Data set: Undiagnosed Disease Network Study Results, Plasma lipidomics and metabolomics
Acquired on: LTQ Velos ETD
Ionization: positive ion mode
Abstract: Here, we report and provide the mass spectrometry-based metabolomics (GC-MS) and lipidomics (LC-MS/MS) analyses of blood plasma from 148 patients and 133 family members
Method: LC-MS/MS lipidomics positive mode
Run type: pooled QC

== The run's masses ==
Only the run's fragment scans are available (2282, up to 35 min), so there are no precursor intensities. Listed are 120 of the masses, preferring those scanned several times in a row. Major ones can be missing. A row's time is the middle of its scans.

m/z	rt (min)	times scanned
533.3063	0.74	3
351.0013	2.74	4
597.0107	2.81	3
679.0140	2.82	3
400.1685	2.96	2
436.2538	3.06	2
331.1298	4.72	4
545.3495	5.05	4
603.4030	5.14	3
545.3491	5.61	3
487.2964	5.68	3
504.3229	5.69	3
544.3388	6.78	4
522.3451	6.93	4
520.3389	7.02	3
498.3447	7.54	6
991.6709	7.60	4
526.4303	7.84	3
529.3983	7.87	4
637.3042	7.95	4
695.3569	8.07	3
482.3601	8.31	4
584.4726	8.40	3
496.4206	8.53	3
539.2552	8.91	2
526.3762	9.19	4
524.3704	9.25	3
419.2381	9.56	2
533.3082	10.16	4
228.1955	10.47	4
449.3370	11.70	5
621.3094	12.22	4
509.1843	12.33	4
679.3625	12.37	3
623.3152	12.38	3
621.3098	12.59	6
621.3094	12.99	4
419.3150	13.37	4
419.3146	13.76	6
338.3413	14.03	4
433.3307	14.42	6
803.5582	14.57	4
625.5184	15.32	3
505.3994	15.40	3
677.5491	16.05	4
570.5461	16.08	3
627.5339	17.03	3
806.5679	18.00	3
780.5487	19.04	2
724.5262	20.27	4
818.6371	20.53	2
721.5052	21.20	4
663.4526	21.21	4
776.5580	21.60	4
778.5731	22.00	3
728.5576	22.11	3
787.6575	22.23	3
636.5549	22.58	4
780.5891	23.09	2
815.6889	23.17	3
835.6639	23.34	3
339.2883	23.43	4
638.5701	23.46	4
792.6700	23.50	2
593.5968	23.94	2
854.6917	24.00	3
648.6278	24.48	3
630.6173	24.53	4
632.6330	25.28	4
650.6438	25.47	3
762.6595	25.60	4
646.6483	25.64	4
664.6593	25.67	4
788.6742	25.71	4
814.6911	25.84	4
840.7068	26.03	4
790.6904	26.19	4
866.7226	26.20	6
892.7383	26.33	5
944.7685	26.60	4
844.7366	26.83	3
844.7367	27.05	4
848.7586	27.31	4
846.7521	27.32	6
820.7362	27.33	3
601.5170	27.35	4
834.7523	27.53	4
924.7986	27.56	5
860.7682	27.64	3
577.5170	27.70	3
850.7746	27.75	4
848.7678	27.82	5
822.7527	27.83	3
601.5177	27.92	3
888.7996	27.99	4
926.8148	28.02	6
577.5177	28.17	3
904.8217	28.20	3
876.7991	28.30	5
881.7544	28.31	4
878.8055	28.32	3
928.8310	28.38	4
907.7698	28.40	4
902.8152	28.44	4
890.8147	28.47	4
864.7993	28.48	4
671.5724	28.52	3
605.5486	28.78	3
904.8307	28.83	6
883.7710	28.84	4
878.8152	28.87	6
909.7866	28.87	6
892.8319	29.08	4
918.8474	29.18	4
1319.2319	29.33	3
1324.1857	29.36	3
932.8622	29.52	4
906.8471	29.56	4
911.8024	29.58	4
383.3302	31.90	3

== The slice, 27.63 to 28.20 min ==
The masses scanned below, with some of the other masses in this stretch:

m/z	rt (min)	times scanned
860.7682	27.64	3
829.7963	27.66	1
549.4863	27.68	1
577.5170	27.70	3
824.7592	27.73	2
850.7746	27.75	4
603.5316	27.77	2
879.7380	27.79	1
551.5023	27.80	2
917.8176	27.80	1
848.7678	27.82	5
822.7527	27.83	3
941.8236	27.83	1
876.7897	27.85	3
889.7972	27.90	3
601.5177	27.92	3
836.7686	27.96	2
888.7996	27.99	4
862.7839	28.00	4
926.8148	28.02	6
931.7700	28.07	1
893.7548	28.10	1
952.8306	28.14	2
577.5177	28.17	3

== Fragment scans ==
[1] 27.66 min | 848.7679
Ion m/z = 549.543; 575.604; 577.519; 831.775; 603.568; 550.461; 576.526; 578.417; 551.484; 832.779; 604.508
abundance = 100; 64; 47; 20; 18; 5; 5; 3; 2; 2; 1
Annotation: Ion formula C53H102NO6+; adduct and structure open. This scan alone may not settle the call.

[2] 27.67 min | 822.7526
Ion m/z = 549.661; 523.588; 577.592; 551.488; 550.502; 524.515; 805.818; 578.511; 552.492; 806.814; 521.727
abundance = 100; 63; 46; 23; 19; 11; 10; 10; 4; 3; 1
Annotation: Tentative composition C51H100NO6+.

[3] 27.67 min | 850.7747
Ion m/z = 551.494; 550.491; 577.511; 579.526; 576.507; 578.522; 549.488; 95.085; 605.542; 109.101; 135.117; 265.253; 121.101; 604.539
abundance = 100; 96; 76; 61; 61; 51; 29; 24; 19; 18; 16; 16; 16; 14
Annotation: Ion formula C53H102NO6+; adduct and structure open. The selected precursor is its M+2 isotope peak.

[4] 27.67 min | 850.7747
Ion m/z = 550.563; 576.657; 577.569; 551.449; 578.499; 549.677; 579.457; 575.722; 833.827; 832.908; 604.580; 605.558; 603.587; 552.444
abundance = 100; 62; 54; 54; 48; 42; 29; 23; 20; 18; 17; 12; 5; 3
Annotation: Tentative composition C53H102NO6+. The selected precursor is its M+2 isotope peak.

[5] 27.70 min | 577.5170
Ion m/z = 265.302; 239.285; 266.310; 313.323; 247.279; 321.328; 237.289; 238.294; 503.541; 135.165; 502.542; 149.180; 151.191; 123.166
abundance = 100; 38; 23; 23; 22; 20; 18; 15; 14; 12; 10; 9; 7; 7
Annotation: Ion formula C37H69O4+; adduct and structure open. This scan alone may not settle the call.

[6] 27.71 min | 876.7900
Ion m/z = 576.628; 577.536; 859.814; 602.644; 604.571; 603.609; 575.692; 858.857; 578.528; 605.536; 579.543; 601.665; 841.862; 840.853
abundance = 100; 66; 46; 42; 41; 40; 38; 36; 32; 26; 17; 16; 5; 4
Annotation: Tentative composition C55H104NO6+. The selected precursor is its M+2 isotope peak.

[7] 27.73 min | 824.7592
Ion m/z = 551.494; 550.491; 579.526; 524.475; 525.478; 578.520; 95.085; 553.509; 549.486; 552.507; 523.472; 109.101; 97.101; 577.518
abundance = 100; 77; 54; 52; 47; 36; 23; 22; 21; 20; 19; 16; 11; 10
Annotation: Tentative composition C51H100NO6+. The selected precursor is its M+2 isotope peak.

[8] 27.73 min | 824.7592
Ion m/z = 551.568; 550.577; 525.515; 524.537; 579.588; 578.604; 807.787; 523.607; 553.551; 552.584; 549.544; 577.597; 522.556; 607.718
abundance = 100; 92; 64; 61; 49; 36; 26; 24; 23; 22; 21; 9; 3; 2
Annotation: Tentative composition C51H100NO6+. The selected precursor is its M+2 isotope peak.

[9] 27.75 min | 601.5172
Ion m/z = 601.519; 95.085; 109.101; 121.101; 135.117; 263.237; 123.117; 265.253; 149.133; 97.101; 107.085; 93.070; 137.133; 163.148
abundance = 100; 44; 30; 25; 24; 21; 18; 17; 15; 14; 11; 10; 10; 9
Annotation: Tentative composition C39H69O4+. Estimated probability 0.85.
Peak formulas, by exact mass:
93.070: C7H9+
95.085: C7H11+
97.101: C7H13+
107.085: C8H11+
109.101: C8H13+
121.101: C9H13+
123.117: C9H15+
135.117: C10H15+
137.133: C10H17+
149.133: C11H17+
163.148: C12H19+
263.237: C18H31O+
265.253: C18H33O+
601.519: C39H69O4+ (precursor)

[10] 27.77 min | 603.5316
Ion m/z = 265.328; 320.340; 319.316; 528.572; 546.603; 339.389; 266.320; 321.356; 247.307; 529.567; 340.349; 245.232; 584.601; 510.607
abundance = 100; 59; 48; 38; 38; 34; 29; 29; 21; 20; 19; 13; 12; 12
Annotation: Tentative composition C39H71O4+. This scan alone may not settle the call.

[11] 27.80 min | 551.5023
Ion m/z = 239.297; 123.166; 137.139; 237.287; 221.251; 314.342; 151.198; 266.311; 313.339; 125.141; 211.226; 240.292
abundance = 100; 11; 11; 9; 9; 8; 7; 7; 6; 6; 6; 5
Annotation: Ion formula C35H67O4+; adduct and structure open. This scan alone may not settle the call.

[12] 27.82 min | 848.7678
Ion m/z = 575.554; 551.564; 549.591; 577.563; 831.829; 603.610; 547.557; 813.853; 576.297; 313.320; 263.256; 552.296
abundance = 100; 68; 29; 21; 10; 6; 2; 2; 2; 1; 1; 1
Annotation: Ion formula C53H102NO6+; adduct and structure open. This scan alone may not settle the call.

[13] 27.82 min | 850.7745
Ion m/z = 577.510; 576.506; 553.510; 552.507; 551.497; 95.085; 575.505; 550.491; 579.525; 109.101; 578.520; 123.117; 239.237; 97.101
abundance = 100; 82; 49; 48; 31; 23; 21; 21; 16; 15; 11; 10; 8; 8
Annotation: Ion formula C53H102NO6+; adduct and structure open. The selected precursor is its M+2 isotope peak.

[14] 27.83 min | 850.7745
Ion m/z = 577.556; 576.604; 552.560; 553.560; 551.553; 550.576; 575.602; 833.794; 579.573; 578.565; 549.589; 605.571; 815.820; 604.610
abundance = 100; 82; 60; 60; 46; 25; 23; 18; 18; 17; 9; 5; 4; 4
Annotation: Tentative composition C53H102NO6+. The selected precursor is its M+2 isotope peak. Estimated probability 0.83.

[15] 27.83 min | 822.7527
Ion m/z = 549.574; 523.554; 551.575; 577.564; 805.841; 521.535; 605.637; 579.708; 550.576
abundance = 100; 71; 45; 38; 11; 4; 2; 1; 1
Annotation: Ion formula C51H100NO6+; adduct and structure open. This scan alone may not settle the call.

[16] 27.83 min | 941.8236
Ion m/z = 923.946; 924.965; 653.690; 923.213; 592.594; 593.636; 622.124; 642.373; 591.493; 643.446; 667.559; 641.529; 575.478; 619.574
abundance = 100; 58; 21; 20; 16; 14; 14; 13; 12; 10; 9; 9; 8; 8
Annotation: Tentative composition C59H109N2O6+. Another ion of the same compound would help confirm this.

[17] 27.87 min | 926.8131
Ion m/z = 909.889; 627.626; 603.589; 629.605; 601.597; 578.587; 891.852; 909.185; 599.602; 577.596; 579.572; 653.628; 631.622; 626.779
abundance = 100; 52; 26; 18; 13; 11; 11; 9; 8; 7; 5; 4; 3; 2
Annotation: Tentative composition C59H108NO6+. This scan alone may not settle the call.

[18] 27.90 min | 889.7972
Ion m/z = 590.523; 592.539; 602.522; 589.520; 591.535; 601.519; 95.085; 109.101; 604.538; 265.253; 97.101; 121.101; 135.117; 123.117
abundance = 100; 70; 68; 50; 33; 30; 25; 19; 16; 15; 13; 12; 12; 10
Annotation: Tentative composition C55H105N2O6+. Another ion of the same compound would help confirm this. Estimated probability 0.57.
Peak formulas, by exact mass:
95.085: C7H11+
97.101: C7H13+
109.101: C8H13+
121.101: C9H13+
123.117: C9H15+
135.117: C10H15+
265.253: C18H33O+
589.520: C38H69O4+
591.535: C38H71O4+
601.519: C39H69O4+

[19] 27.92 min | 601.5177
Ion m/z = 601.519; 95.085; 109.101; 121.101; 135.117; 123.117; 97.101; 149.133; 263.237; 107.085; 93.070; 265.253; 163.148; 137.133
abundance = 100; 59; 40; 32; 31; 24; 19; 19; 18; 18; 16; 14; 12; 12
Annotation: Tentative composition C39H69O4+. Estimated probability 0.85.
Peak formulas, by exact mass:
93.070: C7H9+
95.085: C7H11+
97.101: C7H13+
107.085: C8H11+
109.101: C8H13+
121.101: C9H13+
123.117: C9H15+
135.117: C10H15+
137.133: C10H17+
149.133: C11H17+
163.148: C12H19+
263.237: C18H31O+
265.253: C18H33O+
601.519: C39H69O4+ (precursor)

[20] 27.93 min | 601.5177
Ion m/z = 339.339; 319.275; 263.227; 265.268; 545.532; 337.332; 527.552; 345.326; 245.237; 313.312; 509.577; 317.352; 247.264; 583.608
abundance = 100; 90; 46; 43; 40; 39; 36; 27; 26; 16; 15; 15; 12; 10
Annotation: Tentative composition C39H69O4+.

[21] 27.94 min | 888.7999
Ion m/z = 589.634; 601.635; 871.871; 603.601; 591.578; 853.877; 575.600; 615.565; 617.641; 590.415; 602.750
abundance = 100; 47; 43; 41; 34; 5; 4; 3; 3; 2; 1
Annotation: Ion formula C56H106NO6+; adduct and structure open. This scan alone may not settle the call.

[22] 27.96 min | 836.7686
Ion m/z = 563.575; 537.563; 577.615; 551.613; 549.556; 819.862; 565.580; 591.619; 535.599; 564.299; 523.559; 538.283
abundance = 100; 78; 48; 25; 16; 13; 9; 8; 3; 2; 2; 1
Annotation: Ion formula C52H102NO6+; adduct and structure open. This scan alone may not settle the call. Estimated probability 0.98.
Peak formulas, by exact mass:
551.613: C38H79O+
563.575: C38H75O2+

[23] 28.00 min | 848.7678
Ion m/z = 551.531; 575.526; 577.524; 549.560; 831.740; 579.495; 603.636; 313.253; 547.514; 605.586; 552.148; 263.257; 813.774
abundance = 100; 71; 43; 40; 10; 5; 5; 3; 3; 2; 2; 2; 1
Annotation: Tentative composition C53H102NO6+.

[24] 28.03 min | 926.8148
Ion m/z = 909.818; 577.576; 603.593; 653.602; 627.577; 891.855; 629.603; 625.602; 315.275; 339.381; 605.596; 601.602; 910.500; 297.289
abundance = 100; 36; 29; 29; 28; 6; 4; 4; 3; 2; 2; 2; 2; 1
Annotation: Tentative composition C59H108NO6+. Estimated probability 0.83.
Peak formulas, by exact mass:
909.818: C59H107NO5+•

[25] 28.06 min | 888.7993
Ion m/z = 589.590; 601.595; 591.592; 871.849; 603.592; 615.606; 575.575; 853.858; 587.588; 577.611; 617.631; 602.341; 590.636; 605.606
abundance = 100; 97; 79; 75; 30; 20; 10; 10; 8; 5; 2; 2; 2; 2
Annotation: Tentative composition C56H106NO6+. This scan alone may not settle the call. Estimated probability 0.75.
Peak formulas, by exact mass:
575.575: C39H75O2+
589.590: C40H77O2+
615.606: C42H79O2+

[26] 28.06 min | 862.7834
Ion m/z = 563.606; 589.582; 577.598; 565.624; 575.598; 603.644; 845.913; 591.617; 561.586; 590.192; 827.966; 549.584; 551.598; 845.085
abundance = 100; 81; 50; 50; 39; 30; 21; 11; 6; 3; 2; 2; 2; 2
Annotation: Tentative composition C54H104NO6+.

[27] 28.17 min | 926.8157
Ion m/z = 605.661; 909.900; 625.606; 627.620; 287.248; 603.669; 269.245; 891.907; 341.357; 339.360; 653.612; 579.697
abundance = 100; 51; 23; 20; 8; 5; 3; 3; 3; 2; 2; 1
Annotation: Tentative composition C59H108NO6+.
Peak formulas, by exact mass:
605.661: C42H85O+

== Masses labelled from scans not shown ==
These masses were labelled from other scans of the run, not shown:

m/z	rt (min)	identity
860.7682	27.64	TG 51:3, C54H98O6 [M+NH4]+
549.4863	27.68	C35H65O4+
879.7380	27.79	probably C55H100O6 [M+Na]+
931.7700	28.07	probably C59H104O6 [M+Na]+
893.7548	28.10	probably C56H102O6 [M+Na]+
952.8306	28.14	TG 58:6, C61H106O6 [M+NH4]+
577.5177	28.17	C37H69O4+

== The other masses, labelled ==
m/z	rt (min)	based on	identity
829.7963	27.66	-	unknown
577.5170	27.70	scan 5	probably C37H69O4+
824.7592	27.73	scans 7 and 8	perhaps an isotope peak of C51H100NO6+
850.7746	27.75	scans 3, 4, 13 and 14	perhaps an isotope peak of C53H102NO6+
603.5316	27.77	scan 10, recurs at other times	tentatively C39H71O4+ (perhaps background, or a peak's tail)
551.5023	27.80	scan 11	probably C35H67O4+
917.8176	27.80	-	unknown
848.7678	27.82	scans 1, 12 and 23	probably C53H102NO6+
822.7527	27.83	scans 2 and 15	tentatively C51H100NO6+
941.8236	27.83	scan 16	tentatively C59H109N2O6+
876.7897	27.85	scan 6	perhaps an isotope peak of C55H104NO6+
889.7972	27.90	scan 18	tentatively C55H105N2O6+
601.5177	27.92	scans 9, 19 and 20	tentatively C39H69O4+
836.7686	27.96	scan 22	probably C52H102NO6+
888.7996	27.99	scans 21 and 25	probably C56H106NO6+
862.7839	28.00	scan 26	tentatively C54H104NO6+
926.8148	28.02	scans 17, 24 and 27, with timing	probably [M+NH4]+ of the molecule that gives 931.7700 (C59H104O6)

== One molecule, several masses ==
- At 28.07 min, 2 masses probably come from one molecule, C59H104O6: 931.7700 [M+Na]+ and 926.8148 [M+NH4]+.